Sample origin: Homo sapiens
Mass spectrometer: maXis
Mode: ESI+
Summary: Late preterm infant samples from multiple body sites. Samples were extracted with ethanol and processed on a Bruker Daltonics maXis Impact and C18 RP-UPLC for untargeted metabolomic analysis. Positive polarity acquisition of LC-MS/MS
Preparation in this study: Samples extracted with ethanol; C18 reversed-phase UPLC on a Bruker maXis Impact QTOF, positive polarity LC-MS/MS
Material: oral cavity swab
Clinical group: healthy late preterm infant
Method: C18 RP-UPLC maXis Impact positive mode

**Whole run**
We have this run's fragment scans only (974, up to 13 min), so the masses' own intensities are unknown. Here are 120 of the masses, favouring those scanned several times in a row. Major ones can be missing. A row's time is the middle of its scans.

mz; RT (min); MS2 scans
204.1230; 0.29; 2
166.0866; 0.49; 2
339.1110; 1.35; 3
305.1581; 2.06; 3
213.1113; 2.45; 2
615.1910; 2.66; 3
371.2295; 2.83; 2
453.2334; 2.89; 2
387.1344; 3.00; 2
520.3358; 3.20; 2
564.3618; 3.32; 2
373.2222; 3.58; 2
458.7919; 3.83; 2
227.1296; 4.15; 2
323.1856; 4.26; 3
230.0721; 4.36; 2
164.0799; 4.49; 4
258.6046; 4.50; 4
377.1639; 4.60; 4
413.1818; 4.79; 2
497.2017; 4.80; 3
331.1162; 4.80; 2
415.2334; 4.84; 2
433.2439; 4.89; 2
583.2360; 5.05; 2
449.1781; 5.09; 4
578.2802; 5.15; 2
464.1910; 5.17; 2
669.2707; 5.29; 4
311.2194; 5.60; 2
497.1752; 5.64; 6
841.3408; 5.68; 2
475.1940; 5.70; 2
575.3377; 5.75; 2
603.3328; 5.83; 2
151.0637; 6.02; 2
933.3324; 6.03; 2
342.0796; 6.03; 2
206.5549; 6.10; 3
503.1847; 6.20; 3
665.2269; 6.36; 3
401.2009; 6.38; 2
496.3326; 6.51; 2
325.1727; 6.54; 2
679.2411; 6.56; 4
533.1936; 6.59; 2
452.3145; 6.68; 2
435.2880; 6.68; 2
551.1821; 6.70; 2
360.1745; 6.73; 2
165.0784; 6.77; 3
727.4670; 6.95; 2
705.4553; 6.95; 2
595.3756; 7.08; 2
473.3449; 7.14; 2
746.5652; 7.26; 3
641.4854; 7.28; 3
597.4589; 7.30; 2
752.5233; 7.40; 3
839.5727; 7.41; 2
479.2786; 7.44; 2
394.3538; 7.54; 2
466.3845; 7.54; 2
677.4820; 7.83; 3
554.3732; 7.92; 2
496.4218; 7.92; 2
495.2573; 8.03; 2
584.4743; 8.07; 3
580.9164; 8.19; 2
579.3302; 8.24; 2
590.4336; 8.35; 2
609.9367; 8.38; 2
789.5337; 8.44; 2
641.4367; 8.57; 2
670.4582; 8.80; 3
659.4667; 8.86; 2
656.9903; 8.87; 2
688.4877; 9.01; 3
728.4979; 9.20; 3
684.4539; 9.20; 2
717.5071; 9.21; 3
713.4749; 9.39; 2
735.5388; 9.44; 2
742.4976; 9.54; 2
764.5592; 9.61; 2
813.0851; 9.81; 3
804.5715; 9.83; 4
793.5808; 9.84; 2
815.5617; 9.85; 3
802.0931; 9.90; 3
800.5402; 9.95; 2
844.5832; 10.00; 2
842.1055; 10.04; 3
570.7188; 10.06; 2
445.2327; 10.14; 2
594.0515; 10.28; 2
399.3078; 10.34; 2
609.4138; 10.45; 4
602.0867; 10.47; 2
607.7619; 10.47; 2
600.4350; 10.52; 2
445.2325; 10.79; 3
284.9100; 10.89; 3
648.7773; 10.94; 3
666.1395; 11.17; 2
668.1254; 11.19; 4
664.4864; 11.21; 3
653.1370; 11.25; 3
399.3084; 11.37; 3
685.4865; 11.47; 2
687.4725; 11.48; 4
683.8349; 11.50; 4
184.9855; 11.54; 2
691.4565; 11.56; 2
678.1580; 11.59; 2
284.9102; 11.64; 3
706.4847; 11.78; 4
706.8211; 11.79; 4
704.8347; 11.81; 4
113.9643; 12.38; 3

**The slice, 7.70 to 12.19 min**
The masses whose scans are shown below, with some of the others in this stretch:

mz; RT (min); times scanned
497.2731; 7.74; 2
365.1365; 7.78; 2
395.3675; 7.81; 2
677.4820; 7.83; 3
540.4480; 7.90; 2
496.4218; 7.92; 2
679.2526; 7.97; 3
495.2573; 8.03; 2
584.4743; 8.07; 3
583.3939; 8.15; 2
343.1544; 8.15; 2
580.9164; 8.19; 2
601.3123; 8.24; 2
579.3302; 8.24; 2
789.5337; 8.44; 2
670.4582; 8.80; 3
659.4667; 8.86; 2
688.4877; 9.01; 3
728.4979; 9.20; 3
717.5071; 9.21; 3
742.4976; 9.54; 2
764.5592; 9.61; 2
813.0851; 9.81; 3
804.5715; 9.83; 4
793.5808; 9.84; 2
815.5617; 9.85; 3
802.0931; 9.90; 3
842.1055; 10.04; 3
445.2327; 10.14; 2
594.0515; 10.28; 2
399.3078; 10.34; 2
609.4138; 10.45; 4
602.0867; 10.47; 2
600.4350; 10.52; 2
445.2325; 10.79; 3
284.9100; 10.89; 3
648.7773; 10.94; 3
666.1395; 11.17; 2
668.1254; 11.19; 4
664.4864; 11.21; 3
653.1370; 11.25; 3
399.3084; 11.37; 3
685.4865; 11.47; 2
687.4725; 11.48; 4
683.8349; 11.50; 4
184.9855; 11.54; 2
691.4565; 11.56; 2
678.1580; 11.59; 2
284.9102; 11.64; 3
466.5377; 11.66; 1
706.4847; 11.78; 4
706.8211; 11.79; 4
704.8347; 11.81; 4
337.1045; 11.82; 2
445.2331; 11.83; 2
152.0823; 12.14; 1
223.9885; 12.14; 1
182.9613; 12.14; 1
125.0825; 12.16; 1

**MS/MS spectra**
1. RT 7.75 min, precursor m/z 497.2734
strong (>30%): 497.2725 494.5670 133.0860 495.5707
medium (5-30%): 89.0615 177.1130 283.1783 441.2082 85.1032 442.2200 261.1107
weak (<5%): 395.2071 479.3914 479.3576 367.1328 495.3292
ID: Tentative composition C24H42NaO9+. This scan alone may not settle the call.

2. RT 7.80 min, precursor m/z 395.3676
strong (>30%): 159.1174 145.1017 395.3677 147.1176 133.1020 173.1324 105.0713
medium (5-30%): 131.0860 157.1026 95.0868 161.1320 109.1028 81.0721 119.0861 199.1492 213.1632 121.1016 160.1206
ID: Likely formula C29H50O2 ([M+H-2H2O]+, ion C29H47+). Confidence 0.90. Class: Steroids and steroid derivatives.
Fragment ions: 395.3677: precursor | 213.1632: C16H21+ | 199.1492: C15H19+ | 173.1324: C13H17+ | 161.1320: C12H17+ | 159.1174: C12H15+ | 157.1026: C12H13+ | 147.1176: C11H15+ | 145.1017: C11H13+ | 133.1020: C10H13+ | 131.0860: C10H11+ | 121.1016: C9H13+ | 119.0861: C9H11+ | 109.1028: C8H13+ | 105.0713: C8H9+ | 95.0868: C7H11+ | 81.0721: C6H9+

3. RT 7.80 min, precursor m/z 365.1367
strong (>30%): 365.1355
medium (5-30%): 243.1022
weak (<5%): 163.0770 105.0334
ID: Likely formula C20H22O5 ([M+Na]+, ion C20H22NaO5+). Confidence 0.84. Class: Benzene and substituted derivatives. This scan alone may not settle the call.
Fragment ions: 365.1355: precursor | 163.0770: C10H11O2+ | 105.0334: C7H5O+
Chance of each structure for C20H22O5 [M+Na]+: Di(propylene glycol) dibenzoate, CC(COCC(C)OC(=O)c1ccccc1)OC(=O)c1ccccc1: 0.23 | 2-(2-benzoyloxypropoxy)propyl benzoate, CC(COC(=O)c1ccccc1)OCC(C)OC(=O)c1ccccc1: 0.16 | 3-(3-benzoyloxypropoxy)propyl benzoate, O=C(OCCCOCCCOC(=O)c1ccccc1)c1ccccc1: 0.12 | 2-(1-benzoyloxypropan-2-yloxy)propyl benzoate, CC(COC(=O)c1ccccc1)OC(C)COC(=O)c1ccccc1: 0.05 | other: 0.44

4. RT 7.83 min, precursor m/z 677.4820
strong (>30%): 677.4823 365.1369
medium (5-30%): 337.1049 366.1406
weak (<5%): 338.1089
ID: Tentative composition C34H70NaO11+. This ion alone may not settle the call.

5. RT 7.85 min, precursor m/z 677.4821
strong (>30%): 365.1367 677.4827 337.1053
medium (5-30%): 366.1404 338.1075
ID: Tentative composition C34H70NaO11+. This ion alone may not settle the call.

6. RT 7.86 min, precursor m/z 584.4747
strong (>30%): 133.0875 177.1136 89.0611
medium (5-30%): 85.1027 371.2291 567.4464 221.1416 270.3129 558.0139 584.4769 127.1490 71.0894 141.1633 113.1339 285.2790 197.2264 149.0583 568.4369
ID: [M+NH4]+ of C30H62O9; a weak lead is CCCCCCCCCCCCCCOCCOCCOCCOCCOCCOCCOCCOCCO or something close to it. Confidence 0.58. Class: Organooxygen compounds.
Fragment ions: 584.4769: precursor | 567.4464: C30H63O9+ (loss of NH3) | 371.2291: C16H35O9+ | 285.2790: C18H37O2+ | 197.2264: C14H29+ | 177.1136: C8H17O4+ | 141.1633: C10H21+ | 133.0875: C6H13O3+ | 127.1490: C9H19+ | 113.1339: C8H17+ | 89.0611: C4H9O2+ | 85.1027: C6H13+

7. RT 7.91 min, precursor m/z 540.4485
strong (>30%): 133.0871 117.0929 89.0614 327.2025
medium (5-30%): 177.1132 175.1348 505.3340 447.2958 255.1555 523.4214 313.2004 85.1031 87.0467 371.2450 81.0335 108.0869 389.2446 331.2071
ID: [M+NH4]+ of C28H58O8; a weak lead is CCCCCCCCCCCCCCOCCOCCOCCOCCOCCOCCOCCO or something close to it. Confidence 0.56.
Fragment ions: 523.4214: C28H59O8+ (loss of NH3) | 327.2025: C14H31O8+ | 175.1348: C9H19O3+ | 117.0929: C6H13O2+ | 85.1031: C6H13+ | 81.0335: C5H5O+

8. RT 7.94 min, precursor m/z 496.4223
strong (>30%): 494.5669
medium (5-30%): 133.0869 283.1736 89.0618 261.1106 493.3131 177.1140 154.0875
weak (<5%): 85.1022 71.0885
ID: Likely formula C26H54O7 ([M+NH4]+, ion C26H58NO7+). Much of the strong signal is not assigned to this ion.

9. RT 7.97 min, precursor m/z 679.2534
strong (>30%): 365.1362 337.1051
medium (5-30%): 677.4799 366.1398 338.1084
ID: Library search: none. Formula candidates: C40H39O10+, score 0.13.

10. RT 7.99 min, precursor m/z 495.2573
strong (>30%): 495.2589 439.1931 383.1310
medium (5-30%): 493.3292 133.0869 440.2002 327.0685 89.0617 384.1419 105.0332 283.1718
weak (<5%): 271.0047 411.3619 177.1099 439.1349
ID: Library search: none. Formula: undetermined. Mass differences fit C4H8 to 439.1931. Fragments with one fitting formula: 89.0617 C4H9O2+.

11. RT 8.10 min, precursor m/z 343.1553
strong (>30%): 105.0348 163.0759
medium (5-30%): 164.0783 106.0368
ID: Tentatively Di(propylene glycol) dibenzoate, CC(COCC(C)OC(=O)c1ccccc1)OC(=O)c1ccccc1 (C20H22O5, [M+H]+). Confidence 0.61. Class: Benzene and substituted derivatives.
Fragment ions: 163.0759: C10H11O2+ | 105.0348: C7H5O+
Chance of each structure for C20H22O5 [M+H]+: Di(propylene glycol) dibenzoate, CC(COCC(C)OC(=O)c1ccccc1)OC(=O)c1ccccc1: 0.61 | 2-(2-benzoyloxypropoxy)propyl benzoate, CC(COC(=O)c1ccccc1)OCC(C)OC(=O)c1ccccc1: 0.11 | 3-(3-benzoyloxypropoxy)propyl benzoate, O=C(OCCCOCCCOC(=O)c1ccccc1)c1ccccc1: 0.10 | 2-(1-benzoyloxypropan-2-yloxy)propyl benzoate, CC(COC(=O)c1ccccc1)OC(C)COC(=O)c1ccccc1: 0.09 | other: 0.09

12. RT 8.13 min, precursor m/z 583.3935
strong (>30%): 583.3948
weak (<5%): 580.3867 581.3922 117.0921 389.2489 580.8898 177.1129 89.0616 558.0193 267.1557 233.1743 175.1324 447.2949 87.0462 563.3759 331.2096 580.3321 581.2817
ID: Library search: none. Formula: undetermined. Fragments with one fitting formula: 89.0616 C4H9O2+, 87.0462 C4H7O2+. Often a marker: 89.0616 (polyethylene glycol unit); isomers are possible.

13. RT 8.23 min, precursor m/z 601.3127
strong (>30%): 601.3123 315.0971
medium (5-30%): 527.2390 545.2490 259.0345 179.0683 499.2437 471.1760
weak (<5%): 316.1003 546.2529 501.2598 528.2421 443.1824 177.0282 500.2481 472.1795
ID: Likely formula C28H51O10P ([M+Na]+, ion C28H51NaO10P+). This scan alone may not settle the call. Confidence 0.79.
Fragment ions: 601.3123: precursor | 545.2490: C24H43NaO10P+ (loss of C4H8) | 527.2390: C24H41NaO9P+ (loss of C4H10O) | 471.1760: C20H33NaO9P+ | 443.1824: C19H33NaO8P+ | 179.0683: C8H12NaO3+ | 177.0282: C4H11NaO4P+

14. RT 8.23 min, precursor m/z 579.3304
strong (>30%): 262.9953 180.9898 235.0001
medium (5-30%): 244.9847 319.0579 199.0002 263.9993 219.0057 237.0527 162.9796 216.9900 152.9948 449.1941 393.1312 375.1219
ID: Appears at about the same time as scan 13, and the two masses fit one molecule, C28H51O10P, as [M+Na]+ there and [M+H]+ here. That would make the ion C28H52O10P+.
Fragment ions: 449.1941: C20H34O9P+ | 393.1312: C16H26O9P+ | 244.9847: C8H6O7P+ | 235.0001: C7H8O7P+ | 219.0057: C7H8O6P+ | 216.9900: C7H6O6P+ | 199.0002: C4H8O7P+ | 180.9898: C4H6O6P+ | 162.9796: C4H4O5P+ | 152.9948: C3H6O5P+
Chance of each structure for C28H51O10P [M+H]+: CCCCOC(=O)CC(C(=O)OCCCC)P(=O)(OCCCC)C(CC(=O)OCCCC)C(=O)OCCCC (in silico): 0.13 | other: 0.87

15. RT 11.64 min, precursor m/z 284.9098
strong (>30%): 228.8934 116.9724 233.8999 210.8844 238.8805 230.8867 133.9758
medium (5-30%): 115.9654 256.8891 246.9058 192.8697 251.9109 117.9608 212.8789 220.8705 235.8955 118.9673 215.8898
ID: Reads as inorganic or metal-containing ion. Confidence 0.80.

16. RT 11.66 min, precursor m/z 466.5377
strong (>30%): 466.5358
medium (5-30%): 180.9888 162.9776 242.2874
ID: Tentative composition C32H68N+. This scan alone may not settle the call.

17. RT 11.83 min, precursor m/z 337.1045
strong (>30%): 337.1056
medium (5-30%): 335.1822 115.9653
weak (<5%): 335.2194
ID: Tentative composition C27H13+. Possibly formed in the source.

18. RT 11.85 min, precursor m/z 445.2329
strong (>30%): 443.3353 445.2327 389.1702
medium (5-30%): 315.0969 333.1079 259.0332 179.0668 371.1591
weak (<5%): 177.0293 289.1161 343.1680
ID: Tentative composition C20H39NaO7P+.

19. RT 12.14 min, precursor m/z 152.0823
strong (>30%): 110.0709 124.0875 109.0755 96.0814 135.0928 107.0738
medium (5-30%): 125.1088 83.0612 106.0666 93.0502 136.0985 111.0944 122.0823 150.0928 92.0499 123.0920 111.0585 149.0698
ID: Likely formula C7H9N3O ([M+H]+, ion C7H10N3O+). Confidence 0.89.
Fragment ions: 124.0875: C6H10N3+ (loss of CO) | 110.0709: C5H8N3+ (loss of C2H2O) | 109.0755: C6H9N2+ (loss of HNCO) | 96.0814: C6H10N+ (loss of CN2O) | 92.0499: C6H6N+ (loss of CH4N2O) | 83.0612: C4H7N2+ (loss of C3H3NO)
Chance of each structure for C7H11N3O2 [M+H-H2O]+: 1-Methyl-L-histidine, Cn1cnc(CC(N)C(=O)O)c1: 0.17 | other: 0.83

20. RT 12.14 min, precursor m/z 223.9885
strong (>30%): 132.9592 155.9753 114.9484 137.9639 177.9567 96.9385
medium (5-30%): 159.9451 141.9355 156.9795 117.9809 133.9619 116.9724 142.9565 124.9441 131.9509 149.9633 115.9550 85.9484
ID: Reads as inorganic or metal-containing ion. Confidence 0.80.

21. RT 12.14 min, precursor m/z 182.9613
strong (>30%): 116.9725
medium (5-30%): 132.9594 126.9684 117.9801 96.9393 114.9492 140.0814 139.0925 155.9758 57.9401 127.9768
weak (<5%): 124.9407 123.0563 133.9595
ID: Reads as inorganic or metal-containing ion. Confidence 0.80.

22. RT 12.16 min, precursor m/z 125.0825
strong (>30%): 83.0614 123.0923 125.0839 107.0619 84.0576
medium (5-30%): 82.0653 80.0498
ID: Tentative composition C5H9N4+.

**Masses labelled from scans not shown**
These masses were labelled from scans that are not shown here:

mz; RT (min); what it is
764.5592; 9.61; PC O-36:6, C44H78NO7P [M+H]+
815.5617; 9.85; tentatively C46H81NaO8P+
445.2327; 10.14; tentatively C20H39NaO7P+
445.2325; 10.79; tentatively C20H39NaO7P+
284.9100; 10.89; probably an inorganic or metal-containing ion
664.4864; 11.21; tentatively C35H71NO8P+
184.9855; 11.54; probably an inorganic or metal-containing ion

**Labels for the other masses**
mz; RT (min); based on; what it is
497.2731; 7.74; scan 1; tentatively C24H42NaO9+
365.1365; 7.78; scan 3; probably C20H22O5 [M+Na]+
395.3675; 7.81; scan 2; probably C29H50O2 [M+H-2H2O]+
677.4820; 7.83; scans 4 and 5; tentatively C34H70NaO11+
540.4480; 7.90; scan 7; tentatively CCCCCCCCCCCCCCOCCOCCOCCOCCOCCOCCOCCO or an isomer, C28H58O8 [M+NH4]+, usually a lab contaminant
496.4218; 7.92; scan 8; probably C26H54O7 [M+NH4]+ (the spectrum may be mixed), in a PEG-type series, so probably a contaminant
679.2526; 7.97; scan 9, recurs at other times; no label (perhaps background, or a peak's tail)
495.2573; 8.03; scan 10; no label
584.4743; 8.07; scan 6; tentatively CCCCCCCCCCCCCCOCCOCCOCCOCCOCCOCCOCCOCCO or an isomer, C30H62O9 [M+NH4]+, usually a lab contaminant
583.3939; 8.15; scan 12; no label
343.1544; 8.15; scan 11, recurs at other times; tentatively Di(propylene glycol) dibenzoate, C20H22O5 [M+H]+, usually a lab contaminant (perhaps background, or a peak's tail)
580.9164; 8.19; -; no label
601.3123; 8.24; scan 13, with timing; probably [M+Na]+ of the molecule that gives 579.3302 (C28H51O10P)
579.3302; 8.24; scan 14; probably C28H51O10P [M+H]+
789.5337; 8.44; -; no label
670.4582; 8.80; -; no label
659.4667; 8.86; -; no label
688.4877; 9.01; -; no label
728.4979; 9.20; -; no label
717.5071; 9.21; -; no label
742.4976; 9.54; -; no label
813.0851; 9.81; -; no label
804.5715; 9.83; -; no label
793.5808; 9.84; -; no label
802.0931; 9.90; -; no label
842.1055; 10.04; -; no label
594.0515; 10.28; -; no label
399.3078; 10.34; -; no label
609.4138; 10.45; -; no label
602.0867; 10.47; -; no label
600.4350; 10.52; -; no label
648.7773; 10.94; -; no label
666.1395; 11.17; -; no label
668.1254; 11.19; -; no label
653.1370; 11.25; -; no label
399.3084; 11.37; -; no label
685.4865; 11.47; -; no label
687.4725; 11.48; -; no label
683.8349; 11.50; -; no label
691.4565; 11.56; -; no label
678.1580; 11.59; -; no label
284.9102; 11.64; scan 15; probably an inorganic or metal-containing ion
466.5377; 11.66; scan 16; tentatively C32H68N+
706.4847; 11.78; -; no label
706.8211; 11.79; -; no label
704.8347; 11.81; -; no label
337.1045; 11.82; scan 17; tentatively C27H13+
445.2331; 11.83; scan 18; tentatively C20H39NaO7P+
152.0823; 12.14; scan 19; probably C7H9N3O [M+H]+
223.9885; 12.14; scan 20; probably an inorganic or metal-containing ion
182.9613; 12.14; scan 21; probably an inorganic or metal-containing ion
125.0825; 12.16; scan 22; tentatively C5H9N4+

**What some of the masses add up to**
- At 8.24 min, 2 masses probably come from one molecule, C28H51O10P: 579.3302 [M+H]+ and 601.3123 [M+Na]+.